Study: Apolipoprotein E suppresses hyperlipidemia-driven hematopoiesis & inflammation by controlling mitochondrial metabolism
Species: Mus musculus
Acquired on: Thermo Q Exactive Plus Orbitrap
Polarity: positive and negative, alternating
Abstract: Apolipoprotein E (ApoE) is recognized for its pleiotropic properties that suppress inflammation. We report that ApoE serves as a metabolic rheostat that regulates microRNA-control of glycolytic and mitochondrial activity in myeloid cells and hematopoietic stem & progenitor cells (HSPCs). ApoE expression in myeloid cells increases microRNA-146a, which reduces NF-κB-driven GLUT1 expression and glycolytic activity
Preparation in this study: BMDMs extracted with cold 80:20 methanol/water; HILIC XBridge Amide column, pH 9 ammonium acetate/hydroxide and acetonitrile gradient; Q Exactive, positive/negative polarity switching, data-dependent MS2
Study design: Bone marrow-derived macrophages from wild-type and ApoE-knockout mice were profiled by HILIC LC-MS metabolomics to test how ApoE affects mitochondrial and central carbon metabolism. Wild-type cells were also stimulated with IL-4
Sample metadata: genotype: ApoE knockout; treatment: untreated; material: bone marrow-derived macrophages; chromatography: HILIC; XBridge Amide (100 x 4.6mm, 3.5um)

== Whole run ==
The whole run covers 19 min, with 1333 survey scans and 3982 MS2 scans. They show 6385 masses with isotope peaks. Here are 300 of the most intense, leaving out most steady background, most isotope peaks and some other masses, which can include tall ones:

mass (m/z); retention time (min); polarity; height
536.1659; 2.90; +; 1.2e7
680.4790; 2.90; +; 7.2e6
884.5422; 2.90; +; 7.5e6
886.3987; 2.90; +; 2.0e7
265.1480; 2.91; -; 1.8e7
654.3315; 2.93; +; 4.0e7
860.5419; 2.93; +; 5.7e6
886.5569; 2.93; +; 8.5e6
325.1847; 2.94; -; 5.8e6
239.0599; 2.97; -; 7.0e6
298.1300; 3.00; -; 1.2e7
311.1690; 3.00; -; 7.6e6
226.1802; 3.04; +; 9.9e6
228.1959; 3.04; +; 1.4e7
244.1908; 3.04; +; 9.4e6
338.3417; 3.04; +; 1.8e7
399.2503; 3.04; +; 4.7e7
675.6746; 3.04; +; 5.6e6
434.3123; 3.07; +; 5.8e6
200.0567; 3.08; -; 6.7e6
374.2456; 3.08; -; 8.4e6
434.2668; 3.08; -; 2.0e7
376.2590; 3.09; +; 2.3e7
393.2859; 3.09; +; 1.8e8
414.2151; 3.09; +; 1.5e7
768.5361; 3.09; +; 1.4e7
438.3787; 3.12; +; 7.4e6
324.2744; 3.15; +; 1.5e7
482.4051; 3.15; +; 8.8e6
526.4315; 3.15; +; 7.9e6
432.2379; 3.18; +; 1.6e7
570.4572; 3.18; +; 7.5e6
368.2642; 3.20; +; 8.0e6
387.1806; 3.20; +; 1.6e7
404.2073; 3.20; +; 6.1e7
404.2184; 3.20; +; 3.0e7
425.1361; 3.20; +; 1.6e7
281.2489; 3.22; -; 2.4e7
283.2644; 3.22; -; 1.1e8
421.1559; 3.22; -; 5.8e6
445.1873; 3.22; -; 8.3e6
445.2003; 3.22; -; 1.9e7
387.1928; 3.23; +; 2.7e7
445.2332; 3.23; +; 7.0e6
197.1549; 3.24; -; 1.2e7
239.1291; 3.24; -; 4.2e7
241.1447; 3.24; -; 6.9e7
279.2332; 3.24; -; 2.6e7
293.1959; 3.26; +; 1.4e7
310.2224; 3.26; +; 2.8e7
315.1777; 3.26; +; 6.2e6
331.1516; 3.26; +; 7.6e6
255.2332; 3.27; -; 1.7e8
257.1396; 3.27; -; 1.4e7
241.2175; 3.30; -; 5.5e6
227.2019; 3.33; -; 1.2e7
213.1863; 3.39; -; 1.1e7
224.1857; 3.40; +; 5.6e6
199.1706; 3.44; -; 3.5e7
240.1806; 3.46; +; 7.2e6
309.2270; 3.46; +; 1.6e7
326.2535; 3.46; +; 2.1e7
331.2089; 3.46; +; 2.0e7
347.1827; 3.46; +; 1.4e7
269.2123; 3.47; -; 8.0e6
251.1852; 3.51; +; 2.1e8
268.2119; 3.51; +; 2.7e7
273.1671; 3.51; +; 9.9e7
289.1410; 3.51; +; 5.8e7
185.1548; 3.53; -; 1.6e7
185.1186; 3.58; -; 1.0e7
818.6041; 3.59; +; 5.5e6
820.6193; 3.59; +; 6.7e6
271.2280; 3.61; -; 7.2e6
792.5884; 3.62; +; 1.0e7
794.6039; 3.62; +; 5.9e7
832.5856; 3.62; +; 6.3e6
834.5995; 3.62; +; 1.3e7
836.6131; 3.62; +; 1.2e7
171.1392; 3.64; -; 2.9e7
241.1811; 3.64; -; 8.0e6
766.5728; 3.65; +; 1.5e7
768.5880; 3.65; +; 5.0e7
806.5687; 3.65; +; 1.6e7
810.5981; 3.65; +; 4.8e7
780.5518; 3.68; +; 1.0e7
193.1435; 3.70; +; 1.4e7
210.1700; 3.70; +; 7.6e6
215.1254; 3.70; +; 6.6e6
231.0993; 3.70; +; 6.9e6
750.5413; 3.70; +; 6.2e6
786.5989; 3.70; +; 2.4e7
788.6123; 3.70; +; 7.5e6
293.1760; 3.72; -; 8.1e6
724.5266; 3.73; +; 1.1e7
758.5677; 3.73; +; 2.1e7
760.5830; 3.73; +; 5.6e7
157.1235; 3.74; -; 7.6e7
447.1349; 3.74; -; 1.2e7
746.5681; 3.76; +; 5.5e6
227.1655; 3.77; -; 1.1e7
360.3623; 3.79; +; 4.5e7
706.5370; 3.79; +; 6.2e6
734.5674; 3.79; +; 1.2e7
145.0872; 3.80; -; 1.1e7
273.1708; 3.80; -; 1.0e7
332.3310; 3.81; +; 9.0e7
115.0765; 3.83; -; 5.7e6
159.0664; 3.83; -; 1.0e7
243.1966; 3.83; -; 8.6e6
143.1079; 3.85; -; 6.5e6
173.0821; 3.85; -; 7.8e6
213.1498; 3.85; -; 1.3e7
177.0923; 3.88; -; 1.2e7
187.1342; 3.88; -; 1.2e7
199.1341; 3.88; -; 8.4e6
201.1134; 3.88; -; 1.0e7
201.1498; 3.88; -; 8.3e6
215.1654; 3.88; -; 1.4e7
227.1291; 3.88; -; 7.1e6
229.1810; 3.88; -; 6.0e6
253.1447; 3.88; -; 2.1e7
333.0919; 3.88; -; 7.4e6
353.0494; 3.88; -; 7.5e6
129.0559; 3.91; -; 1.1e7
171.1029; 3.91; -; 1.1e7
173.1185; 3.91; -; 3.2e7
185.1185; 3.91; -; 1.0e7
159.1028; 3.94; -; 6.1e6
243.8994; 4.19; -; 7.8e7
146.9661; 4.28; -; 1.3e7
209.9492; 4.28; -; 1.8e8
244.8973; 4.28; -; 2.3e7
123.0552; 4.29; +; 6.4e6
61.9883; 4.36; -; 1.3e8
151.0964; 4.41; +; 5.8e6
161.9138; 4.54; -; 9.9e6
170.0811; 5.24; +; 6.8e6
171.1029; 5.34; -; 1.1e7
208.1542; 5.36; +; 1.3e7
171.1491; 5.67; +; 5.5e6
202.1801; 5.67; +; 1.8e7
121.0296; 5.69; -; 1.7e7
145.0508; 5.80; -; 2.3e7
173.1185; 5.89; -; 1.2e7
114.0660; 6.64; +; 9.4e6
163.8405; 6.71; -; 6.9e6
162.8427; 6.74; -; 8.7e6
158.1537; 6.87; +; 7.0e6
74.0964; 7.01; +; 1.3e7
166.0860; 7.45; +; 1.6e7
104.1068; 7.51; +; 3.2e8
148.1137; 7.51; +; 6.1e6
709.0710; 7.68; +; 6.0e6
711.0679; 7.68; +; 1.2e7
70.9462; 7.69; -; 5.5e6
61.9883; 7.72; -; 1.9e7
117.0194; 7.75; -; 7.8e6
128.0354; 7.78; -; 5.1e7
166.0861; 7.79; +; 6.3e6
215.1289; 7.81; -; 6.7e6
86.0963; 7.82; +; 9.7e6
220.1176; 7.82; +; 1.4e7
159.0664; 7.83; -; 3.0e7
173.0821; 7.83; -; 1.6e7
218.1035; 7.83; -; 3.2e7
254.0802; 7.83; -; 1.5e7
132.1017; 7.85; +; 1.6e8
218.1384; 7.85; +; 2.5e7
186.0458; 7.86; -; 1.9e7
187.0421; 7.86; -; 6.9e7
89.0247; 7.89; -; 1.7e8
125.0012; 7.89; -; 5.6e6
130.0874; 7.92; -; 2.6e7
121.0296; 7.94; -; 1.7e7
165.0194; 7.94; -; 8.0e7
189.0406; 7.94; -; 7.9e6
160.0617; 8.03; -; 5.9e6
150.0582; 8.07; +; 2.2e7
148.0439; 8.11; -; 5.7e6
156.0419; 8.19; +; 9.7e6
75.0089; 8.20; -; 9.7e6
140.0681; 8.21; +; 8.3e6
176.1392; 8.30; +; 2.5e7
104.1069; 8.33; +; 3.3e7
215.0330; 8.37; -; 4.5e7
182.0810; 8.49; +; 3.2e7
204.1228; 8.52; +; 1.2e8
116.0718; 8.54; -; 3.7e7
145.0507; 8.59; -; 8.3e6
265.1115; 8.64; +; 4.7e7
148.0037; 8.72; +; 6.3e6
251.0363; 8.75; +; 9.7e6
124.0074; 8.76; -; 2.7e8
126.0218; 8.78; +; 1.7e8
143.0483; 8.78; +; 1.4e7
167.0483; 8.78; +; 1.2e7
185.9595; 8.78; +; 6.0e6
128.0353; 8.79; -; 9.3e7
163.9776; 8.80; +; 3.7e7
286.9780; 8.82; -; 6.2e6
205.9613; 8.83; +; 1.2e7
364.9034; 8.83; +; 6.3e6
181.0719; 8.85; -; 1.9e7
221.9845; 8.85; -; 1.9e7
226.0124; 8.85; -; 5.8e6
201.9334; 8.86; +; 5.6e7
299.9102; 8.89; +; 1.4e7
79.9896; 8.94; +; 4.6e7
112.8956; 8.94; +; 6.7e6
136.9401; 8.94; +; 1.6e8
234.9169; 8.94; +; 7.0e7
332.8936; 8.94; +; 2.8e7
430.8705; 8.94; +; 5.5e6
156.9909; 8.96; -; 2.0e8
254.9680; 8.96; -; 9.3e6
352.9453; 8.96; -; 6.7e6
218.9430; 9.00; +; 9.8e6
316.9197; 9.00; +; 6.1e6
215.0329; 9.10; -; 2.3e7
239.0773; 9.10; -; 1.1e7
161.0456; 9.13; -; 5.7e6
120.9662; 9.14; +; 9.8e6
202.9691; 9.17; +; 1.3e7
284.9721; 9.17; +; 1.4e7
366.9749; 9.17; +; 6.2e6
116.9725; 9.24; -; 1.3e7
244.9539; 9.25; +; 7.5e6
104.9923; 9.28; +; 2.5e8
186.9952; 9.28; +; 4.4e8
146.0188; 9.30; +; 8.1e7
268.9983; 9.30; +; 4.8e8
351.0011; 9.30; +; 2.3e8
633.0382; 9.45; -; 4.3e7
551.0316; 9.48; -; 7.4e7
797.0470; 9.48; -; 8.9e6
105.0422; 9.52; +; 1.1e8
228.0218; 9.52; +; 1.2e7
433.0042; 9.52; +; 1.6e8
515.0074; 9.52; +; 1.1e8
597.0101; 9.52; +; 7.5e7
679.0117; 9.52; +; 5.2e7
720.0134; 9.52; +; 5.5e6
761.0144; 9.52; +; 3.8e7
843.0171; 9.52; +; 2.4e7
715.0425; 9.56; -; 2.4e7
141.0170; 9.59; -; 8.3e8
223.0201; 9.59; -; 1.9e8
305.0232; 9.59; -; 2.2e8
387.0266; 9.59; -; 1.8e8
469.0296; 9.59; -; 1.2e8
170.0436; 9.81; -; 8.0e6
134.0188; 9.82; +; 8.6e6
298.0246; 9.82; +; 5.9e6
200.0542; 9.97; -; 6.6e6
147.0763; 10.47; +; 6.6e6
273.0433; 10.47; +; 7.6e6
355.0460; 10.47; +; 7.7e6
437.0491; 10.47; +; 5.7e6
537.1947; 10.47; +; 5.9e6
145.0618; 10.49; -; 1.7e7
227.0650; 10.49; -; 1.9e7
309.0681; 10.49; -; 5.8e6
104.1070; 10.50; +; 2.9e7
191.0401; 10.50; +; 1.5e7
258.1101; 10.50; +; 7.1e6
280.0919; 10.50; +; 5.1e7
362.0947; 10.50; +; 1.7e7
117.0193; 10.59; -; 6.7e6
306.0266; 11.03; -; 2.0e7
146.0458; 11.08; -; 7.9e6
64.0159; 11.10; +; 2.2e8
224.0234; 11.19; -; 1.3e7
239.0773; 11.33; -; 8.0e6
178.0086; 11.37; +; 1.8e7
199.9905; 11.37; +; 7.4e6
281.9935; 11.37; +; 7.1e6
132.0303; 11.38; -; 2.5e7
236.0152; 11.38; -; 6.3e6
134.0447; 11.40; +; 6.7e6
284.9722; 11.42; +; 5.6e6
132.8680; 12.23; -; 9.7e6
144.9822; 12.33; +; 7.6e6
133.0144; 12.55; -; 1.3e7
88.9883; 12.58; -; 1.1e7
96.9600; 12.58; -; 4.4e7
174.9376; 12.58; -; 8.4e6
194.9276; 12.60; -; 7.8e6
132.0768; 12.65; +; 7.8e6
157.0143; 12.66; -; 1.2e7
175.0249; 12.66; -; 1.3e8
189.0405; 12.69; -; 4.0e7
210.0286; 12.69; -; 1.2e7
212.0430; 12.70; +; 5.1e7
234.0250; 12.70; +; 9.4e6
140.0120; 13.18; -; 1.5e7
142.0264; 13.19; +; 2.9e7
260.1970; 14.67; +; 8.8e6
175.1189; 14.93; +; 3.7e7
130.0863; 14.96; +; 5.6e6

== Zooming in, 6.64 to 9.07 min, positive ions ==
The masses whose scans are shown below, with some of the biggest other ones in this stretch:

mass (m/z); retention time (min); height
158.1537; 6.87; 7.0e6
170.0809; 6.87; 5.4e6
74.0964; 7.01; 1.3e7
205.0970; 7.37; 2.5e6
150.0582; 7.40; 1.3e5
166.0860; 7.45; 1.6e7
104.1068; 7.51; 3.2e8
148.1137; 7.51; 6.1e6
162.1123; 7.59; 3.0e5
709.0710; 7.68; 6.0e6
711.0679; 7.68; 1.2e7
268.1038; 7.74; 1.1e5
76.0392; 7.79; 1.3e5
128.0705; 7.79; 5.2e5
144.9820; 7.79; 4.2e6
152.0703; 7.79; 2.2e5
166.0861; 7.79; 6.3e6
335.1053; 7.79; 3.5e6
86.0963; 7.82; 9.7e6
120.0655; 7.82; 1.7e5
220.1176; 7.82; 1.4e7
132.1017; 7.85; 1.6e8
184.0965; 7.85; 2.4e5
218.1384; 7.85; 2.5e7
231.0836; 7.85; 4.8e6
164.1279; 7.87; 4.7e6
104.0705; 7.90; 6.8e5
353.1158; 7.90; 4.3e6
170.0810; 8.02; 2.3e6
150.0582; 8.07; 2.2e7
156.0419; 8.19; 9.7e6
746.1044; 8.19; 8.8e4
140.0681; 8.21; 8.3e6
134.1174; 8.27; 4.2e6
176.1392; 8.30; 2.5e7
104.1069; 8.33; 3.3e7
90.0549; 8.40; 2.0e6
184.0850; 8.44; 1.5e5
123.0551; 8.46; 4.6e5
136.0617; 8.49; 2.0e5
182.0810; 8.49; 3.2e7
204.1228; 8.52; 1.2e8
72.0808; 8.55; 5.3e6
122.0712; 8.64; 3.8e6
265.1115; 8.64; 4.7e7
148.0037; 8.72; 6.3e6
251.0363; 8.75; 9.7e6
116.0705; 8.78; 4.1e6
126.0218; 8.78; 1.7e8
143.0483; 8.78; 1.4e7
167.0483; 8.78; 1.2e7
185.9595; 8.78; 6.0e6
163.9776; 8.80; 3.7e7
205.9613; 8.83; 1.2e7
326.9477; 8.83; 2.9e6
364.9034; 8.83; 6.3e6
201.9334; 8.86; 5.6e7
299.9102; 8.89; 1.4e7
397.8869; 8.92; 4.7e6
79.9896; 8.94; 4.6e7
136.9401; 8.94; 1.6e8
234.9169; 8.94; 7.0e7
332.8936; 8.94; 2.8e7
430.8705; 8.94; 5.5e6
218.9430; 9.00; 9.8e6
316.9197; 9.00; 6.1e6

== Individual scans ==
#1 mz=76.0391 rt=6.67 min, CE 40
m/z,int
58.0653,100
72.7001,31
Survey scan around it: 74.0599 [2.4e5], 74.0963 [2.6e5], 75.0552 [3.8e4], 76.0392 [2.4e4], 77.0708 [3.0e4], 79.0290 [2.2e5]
Best ion formula, uncertain: C2H6NO2+. A better scan would help confirm this. Much of the strong signal is not assigned to this ion.

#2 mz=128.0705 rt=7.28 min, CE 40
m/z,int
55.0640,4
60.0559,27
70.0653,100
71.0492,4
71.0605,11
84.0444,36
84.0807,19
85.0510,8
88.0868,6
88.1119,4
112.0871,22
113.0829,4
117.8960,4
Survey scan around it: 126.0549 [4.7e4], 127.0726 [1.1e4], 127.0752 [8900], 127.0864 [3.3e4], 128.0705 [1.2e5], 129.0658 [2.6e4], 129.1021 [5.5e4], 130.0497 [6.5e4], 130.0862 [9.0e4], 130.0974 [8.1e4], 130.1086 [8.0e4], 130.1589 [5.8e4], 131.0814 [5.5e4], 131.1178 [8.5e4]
Best ion formula, uncertain: C6H10NO2+.
Peak assignments:
- 70.0653 C4H8N+ (C2H2O2 lost)
- 84.0444 C4H6NO+ (C2H4O lost)
- 84.0807 C5H10N+ (CO2 lost)

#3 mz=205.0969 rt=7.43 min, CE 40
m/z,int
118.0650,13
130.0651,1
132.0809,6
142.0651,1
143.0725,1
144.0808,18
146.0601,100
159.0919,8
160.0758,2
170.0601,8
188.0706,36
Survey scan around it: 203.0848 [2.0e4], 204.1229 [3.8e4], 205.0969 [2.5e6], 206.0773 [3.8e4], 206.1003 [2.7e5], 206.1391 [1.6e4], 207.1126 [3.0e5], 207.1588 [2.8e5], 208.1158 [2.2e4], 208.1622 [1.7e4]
Putatively Tryptophan (C11H12N2O2, [M+H]+): NC(Cc1c[nH]c2ccccc12)C(=O)O.
Peak assignments:
- 118.0650 C8H8N+ from *c1c[nH]c2ccccc12
- 130.0651 C9H8N+ indolylmethyl (quinolinium)
- 132.0809 C9H10N+ from *Cc1c[nH]c2ccccc12
- 142.0651 C10H8N+ (CH5NO2 lost)
- 144.0808 C10H10N+ (CH3NO2 lost)
- 146.0601 C9H8NO+ (C2H5NO lost)
- 159.0919 C10H11N2+ tryptophan immonium
- 160.0758 C10H10NO+ (CH3NO lost)
- 170.0601 C11H8NO+ (H2O + NH3 lost)
- 188.0706 C11H10NO2+ (NH3 lost)

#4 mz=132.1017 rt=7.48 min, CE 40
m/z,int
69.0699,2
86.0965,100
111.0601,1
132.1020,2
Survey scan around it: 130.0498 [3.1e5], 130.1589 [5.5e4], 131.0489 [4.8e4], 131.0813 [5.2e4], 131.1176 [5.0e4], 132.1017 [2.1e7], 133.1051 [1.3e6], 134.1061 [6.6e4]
C6H14NO2+; most likely C6H13NO2 as [M+H]+. No structure assigned.
Candidates for C6H13NO2 [M+H]+, with the chance of each:
- Leucine, CC(C)CC(N)C(=O)O (0.47)
- Isoleucine, CCC(C)C(N)C(=O)O (0.12)
- Norleucine, CCCCC(N)C(=O)O (0.03)
- other (0.38)
Peak assignments:
- 86.0965 C5H12N+ (CH2O2 lost)
- 132.1020 C6H14NO2+ precursor

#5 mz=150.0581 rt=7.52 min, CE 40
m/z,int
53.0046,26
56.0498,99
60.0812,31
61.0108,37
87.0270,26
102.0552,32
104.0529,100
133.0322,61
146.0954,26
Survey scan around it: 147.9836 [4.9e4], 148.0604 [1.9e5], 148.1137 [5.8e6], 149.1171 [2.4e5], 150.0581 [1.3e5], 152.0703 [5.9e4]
[M+H]+ of Methionine (C5H11NO2S); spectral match. C(=O)(O)C(N)CCSC.
Peak assignments:
- 56.0498 C3H6N+ (C2H6O2S lost)
- 61.0108 C2H5S+ (C3H7NO2 lost)
- 87.0270 C4H7S+ (CH5NO2 lost)
- 102.0552 C4H8NO2+ (CH4S lost)
- 104.0529 C4H10NS+ (CH2O2 lost)
- 133.0322 C5H9O2S+ (NH3 lost)

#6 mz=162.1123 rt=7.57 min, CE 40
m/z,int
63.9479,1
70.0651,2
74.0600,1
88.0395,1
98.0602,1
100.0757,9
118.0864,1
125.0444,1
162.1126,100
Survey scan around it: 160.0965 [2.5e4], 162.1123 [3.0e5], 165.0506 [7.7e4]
Best ion formula, uncertain: C7H16NO3+.
Peak assignments:
- 70.0651 C4H8N+ (C3H8O3 lost)
- 74.0600 C3H8NO+ (C4H8O2 lost)
- 88.0395 C3H6NO2+ (C4H10O lost)
- 98.0602 C5H8NO+
- 100.0757 C5H10NO+ (C2H6O2 lost)
- 118.0864 C5H12NO2+ (C2H4O lost)
- 162.1126 C7H16NO3+ precursor

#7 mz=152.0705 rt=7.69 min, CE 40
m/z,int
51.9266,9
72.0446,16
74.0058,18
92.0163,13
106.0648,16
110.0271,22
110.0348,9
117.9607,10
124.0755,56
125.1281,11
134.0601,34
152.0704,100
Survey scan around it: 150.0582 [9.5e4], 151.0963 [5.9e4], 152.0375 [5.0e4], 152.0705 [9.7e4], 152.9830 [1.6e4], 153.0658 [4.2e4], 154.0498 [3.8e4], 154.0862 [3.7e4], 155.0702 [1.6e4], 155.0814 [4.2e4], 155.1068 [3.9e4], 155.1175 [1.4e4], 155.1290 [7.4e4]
C8H10NO2+; most likely C8H9NO2 as [M+H]+. No structure assigned.
Peak assignments:
- 72.0446 C3H6NO+ (C5H4O lost)
- 106.0648 C7H8N+ (CH2O2 lost)
- 124.0755 C7H10NO+ (CO lost)
- 134.0601 C8H8NO+ (H2O lost)
- 152.0704 C8H10NO2+ precursor

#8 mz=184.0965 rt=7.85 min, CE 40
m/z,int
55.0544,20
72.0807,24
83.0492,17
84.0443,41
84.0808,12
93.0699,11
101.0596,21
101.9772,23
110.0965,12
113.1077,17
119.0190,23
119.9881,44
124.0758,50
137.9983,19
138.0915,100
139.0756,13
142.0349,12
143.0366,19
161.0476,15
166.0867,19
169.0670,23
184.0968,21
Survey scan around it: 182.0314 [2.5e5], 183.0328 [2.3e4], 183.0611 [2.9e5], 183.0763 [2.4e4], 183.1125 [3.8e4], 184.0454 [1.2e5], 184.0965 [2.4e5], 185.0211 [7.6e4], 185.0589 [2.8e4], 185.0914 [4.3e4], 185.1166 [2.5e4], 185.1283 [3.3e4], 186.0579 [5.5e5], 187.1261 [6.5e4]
Best ion formula, uncertain: C9H14NO3+.
Peak assignments:
- 55.0544 C4H7+
- 72.0807 C4H10N+
- 83.0492 C5H7O+
- 84.0443 C4H6NO+
- 84.0808 C5H10N+
- 93.0699 C7H9+ (C2H5NO3 lost)
- 101.0596 C5H9O2+ (C4H5NO lost)
- 110.0965 C7H12N+ (C2H2O3 lost)
- 124.0758 C7H10NO+ (C2H4O2 lost)
- 138.0915 C8H12NO+ (CH2O2 lost)
- 139.0756 C8H11O2+ (CH3NO lost)
- 166.0867 C9H12NO2+ (H2O lost)
- 184.0968 C9H14NO3+ precursor

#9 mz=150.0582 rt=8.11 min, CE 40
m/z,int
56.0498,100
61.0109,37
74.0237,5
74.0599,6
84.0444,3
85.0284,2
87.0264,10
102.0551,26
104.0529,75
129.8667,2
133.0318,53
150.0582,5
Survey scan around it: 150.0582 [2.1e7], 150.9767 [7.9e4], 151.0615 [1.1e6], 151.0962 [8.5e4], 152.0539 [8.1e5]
C5H11NO2S, seen as [M+H]+. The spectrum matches Methionine, C(N)(CCSC)C(=O)O (MSI level 2).
Peak assignments:
- 56.0498 C3H6N+ (C2H6O2S lost)
- 61.0109 C2H5S+ (C3H7NO2 lost)
- 74.0237 C2H4NO2+ (C3H8S lost)
- 74.0599 C3H8NO+ (C2H4OS lost)
- 84.0444 C4H6NO+
- 85.0284 C4H5O2+
- 87.0264 C4H7S+ (CH5NO2 lost)
- 102.0551 C4H8NO2+ (CH4S lost)
- 104.0529 C4H10NS+ (CH2O2 lost)
- 133.0318 C5H9O2S+ (NH3 lost)
- 150.0582 C5H12NO2S+ precursor

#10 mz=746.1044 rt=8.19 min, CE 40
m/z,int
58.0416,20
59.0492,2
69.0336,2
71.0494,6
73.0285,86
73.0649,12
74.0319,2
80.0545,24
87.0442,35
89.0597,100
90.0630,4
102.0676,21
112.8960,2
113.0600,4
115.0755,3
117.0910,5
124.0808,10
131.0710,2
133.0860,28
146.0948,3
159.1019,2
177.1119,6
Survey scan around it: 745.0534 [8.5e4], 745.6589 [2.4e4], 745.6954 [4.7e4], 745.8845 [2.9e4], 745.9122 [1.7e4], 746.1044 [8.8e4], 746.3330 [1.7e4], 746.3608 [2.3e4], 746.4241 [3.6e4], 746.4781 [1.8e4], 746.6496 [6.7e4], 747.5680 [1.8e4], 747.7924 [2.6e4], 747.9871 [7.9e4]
Ranked ion formulas (unconfirmed): C28H28NO23+ 0.54. If C28H28NO23+: peaks explained: 177.1119 C8H17O4+, 133.0860 C6H13O3+, 117.0910 C6H13O2+, 89.0597 C4H9O2+, 87.0442 C4H7O2+, 73.0649 C4H9O+, 73.0285 C3H5O2+, 71.0494 C4H7O+. The spectrum may be mixed.

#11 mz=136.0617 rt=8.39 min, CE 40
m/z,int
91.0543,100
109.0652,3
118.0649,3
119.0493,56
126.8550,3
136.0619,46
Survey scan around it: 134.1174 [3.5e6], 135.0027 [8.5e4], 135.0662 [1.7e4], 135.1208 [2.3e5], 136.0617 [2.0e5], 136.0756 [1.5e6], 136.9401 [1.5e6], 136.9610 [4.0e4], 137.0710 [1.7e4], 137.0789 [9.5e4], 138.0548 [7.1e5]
Ion formula C5H6N5+; adduct and structure open. Much of the strong signal is not assigned to this ion. The spectrum may be mixed.

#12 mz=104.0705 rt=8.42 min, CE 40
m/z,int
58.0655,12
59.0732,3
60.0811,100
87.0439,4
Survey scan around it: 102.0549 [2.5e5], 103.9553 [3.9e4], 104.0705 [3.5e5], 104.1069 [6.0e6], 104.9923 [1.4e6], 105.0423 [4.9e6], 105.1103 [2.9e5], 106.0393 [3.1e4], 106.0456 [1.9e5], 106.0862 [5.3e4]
C4H10NO2+; most likely C4H9NO2 as [M+H]+. No structure assigned. The spectrum may be mixed.
Peak assignments:
- 58.0655 C3H8N+ (CH2O2 lost)
- 60.0811 C3H10N+ (CO2 lost)

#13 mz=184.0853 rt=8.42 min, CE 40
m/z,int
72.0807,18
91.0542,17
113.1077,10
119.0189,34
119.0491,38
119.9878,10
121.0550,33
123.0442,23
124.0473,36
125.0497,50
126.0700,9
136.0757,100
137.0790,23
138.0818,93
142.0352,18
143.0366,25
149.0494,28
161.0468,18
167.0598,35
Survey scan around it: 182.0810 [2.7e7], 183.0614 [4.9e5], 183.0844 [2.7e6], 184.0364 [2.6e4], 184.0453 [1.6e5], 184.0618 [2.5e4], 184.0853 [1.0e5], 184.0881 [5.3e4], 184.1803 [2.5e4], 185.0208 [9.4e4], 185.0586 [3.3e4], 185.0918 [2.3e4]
Neutral losses: NH3 to 167.0598. Small ions: 136.0757 C8H10NO+, 123.0442 C7H7O2+, 91.0542 C7H7+, 72.0807 C4H10N+. Commonly read as 136.0757 (tyrosine immonium), 91.0542 (benzyl or tropylium), though other structures fit. The spectrum may be mixed.

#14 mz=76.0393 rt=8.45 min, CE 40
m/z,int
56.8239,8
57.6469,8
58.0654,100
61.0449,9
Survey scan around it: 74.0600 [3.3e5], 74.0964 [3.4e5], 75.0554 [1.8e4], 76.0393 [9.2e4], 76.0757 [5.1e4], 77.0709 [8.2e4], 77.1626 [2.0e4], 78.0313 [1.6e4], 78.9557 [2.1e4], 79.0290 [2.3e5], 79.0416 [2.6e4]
Ion formula C2H6NO2+; adduct and structure open. A better scan would help confirm this. Much of the strong signal is not assigned to this ion.

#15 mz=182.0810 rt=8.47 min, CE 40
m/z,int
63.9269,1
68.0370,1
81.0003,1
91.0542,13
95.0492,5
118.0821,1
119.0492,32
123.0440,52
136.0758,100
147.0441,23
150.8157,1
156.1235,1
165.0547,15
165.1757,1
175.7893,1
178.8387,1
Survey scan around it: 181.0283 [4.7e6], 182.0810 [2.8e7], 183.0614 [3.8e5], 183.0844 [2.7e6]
Tyrosine, C9H11NO3, [M+H]+, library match (level 2). SMILES NC(Cc1ccc(O)cc1)C(=O)O.
Peak assignments:
- 91.0542 C7H7+ (C2H5NO3 lost)
- 95.0492 C6H7O+ (C3H5NO2 lost)
- 119.0492 C8H7O+ (CH5NO2 lost)
- 123.0440 C7H7O2+ (C2H5NO lost)
- 136.0758 C8H10NO+ (CH2O2 lost)
- 147.0441 C9H7O2+ (H2O + NH3 lost)
- 165.0547 C9H9O3+ (NH3 lost)

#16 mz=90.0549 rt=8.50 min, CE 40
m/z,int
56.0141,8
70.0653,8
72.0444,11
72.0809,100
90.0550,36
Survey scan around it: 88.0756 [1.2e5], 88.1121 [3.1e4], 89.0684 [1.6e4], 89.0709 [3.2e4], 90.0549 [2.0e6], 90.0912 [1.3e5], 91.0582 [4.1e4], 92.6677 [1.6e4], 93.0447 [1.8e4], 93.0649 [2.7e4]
Ion formula C3H8NO2+; adduct and structure open.

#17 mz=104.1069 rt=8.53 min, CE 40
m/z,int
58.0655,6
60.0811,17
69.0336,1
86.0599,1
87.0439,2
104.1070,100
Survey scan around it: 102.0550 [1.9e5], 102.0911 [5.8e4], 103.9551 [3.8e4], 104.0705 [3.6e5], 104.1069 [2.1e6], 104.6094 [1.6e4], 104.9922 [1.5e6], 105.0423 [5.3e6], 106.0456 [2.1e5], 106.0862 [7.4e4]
[M]+ of C5H14NO; best candidate, uncertain: Choline, C[N+](C)(C)CCO.
Candidates for C5H14NO [M]+, with the chance of each:
- Choline, C[N+](C)(C)CCO (0.61)
- other (0.39)
Peak assignments:
- 58.0655 C3H8N+ (C2H6O lost)
- 60.0811 C3H10N+ (C2H4O lost)
- 104.1070 C5H14NO+ precursor

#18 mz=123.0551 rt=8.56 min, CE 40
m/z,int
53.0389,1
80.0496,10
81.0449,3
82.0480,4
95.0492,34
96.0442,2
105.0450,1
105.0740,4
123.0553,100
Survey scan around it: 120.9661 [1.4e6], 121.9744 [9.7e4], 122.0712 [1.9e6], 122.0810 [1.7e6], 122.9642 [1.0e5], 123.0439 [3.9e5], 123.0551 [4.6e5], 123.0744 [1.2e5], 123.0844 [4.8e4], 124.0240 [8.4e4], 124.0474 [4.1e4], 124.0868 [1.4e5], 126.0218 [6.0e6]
Ion formula C6H7N2O+; adduct and structure open. The spectrum may be mixed.

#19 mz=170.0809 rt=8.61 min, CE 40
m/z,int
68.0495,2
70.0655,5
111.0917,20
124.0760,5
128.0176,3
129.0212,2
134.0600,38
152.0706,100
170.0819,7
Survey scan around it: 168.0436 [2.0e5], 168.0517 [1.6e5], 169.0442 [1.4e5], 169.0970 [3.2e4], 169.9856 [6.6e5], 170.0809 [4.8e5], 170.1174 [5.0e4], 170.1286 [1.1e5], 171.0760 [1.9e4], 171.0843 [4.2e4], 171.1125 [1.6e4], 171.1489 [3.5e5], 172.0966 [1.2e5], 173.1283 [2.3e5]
[M+H]+ of C8H11NO3; probably pyridoxine, Cc1ncc(CO)c(CO)c1O or a near isomer. Class: Pyridines and derivatives. The spectrum may be mixed.
Candidates for C8H11NO3 [M+H]+, with the chance of each:
- pyridoxine, Cc1ncc(CO)c(CO)c1O (0.46)
- other (0.54)
Peak assignments:
- 70.0655 C4H8N+
- 124.0760 C7H10NO+ (CH2O2 lost)
- 134.0600 C8H8NO+ (2 H2O lost)
- 152.0706 C8H10NO2+ (H2O lost)
- 170.0819 C8H12NO3+ precursor

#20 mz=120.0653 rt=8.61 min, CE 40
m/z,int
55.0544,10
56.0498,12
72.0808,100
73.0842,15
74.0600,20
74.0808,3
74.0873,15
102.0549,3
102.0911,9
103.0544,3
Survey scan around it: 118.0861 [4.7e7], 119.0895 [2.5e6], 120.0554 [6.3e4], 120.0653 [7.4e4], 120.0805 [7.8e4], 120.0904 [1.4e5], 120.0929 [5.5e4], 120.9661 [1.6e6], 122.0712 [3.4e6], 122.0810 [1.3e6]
C4H10NO3+; most likely C4H9NO3 as [M+H]+. No structure assigned. The spectrum may be mixed.

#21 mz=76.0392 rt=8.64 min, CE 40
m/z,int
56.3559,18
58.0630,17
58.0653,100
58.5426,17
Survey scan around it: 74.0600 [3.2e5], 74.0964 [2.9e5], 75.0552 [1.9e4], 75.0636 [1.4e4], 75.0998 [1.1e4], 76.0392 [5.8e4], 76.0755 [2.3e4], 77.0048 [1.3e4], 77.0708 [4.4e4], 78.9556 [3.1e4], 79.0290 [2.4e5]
Best ion formula, uncertain: C2H6NO2+. A better scan would help confirm this. Much of the strong signal is not assigned to this ion.

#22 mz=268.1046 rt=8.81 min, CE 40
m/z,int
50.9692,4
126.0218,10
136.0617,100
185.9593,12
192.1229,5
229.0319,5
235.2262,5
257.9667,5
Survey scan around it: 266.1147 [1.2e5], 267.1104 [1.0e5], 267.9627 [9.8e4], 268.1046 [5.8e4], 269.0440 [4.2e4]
Tentatively Adenosine, Nc1ncnc2c1ncn2C1OC(CO)C(O)C1O or a related isomer (C10H13N5O4, [M+H]+). A better scan would help confirm this. The spectrum may be mixed.
Candidates for C10H13N5O4 [M+H]+, with the chance of each:
- Adenosine, Nc1ncnc2c1ncn2C1OC(CO)C(O)C1O (0.25)
- other (0.75)
Peak assignments:
- 136.0617 C5H6N5+

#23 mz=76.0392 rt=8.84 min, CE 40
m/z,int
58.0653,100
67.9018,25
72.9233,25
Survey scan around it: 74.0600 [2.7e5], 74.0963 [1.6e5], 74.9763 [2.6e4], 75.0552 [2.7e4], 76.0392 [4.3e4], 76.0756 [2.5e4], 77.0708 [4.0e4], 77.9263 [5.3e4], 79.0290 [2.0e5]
Best ion formula, uncertain: C2H6NO2+. Much of the strong signal is not assigned to this ion.

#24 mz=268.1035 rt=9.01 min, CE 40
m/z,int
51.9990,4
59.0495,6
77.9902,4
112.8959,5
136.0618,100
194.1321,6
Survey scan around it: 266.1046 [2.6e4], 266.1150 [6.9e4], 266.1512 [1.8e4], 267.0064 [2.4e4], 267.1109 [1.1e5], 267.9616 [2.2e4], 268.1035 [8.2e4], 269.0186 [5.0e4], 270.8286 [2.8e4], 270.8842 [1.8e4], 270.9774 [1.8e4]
Ion formula C10H14N5O4+; adduct and structure open. A better scan would help confirm this.
Candidates for C10H13N5O4 [M+H]+, with the chance of each:
- Adenosine, Nc1ncnc2c1ncn2C1OC(CO)C(O)C1O (0.27)
- 2-(hydroxymethyl)-5-(2-imino-1H-purin-9-yl)oxolane-3,4-diol, N=c1nc2c(c[nH]1)ncn2C1OC(CO)C(O)C1O (0.05)
- other (0.68)
Peak assignments:
- 59.0495 C3H7O+
- 136.0618 C5H6N5+

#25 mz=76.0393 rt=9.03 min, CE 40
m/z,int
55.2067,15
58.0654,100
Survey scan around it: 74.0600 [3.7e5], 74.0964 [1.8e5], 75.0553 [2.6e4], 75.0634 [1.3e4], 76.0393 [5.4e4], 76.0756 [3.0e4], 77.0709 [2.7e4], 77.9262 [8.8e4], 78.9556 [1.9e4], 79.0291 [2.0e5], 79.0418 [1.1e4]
Best ion formula, uncertain: C2H6NO2+. A better scan would help confirm this. Much of the strong signal is not assigned to this ion.

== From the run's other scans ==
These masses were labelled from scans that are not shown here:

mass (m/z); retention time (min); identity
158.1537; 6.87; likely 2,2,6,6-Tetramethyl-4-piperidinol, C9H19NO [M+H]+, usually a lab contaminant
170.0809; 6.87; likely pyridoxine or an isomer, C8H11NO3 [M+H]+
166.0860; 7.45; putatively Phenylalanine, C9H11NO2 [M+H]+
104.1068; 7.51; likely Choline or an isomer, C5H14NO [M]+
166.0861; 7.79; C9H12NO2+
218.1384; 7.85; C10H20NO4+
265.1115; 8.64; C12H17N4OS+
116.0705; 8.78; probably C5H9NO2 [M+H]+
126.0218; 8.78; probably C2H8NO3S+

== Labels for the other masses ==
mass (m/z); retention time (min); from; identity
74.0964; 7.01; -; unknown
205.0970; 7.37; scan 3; putatively Tryptophan, C11H12N2O2 [M+H]+
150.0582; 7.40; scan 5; putatively Methionine, C5H11NO2S [M+H]+
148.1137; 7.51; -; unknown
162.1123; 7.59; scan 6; tentatively C7H16NO3+
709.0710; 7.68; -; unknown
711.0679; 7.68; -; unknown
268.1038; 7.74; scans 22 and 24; tentatively Adenosine or an isomer, C10H13N5O4 [M+H]+ (the spectrum may be mixed)
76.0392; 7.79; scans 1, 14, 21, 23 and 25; tentatively C2H6NO2+ (the spectrum may be mixed)
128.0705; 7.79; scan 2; tentatively C6H10NO2+
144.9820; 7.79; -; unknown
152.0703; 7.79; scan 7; probably C8H9NO2 [M+H]+
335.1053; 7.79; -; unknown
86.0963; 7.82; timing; probably an in-source fragment of the molecule that gives 132.1017 (C6H13NO2)
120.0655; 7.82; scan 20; probably C4H9NO3 [M+H]+ (the spectrum may be mixed)
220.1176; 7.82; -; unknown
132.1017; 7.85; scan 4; probably C6H13NO2 [M+H]+
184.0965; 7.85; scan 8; tentatively C9H14NO3+
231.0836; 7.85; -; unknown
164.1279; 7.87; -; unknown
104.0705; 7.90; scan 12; probably C4H9NO2 [M+H]+ (the spectrum may be mixed)
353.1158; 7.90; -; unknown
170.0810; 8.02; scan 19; likely pyridoxine or an isomer, C8H11NO3 [M+H]+ (the spectrum may be mixed)
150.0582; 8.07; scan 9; putatively Methionine, C5H11NO2S [M+H]+
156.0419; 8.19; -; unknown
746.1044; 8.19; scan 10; unknown
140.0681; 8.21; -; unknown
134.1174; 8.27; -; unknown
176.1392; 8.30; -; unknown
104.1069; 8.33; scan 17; tentatively Choline, C5H14NO [M]+
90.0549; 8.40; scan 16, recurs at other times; probably C3H8NO2+ (perhaps background, or a peak's tail)
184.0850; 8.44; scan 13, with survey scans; probably an isotope peak of 182.0810
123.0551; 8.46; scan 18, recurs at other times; probably C6H7N2O+ (the spectrum may be mixed) (perhaps background, or a peak's tail)
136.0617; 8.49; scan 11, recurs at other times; probably C5H6N5+ (the spectrum may be mixed) (perhaps background, or a peak's tail)
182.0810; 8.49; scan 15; putatively Tyrosine, C9H11NO3 [M+H]+
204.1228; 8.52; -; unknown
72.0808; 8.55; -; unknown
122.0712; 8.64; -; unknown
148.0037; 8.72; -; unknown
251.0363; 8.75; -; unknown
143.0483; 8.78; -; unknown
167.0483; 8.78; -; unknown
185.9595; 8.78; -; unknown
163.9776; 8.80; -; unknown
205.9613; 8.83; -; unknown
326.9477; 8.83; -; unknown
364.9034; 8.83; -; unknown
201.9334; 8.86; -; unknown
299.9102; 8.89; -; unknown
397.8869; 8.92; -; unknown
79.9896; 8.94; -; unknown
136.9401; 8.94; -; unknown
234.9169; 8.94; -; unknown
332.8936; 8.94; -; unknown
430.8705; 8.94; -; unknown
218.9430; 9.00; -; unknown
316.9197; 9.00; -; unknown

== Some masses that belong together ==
- At 7.85 min, 2 masses probably come from one molecule, C6H13NO2: 132.1017 [M+H]+ and 86.0963 fragment.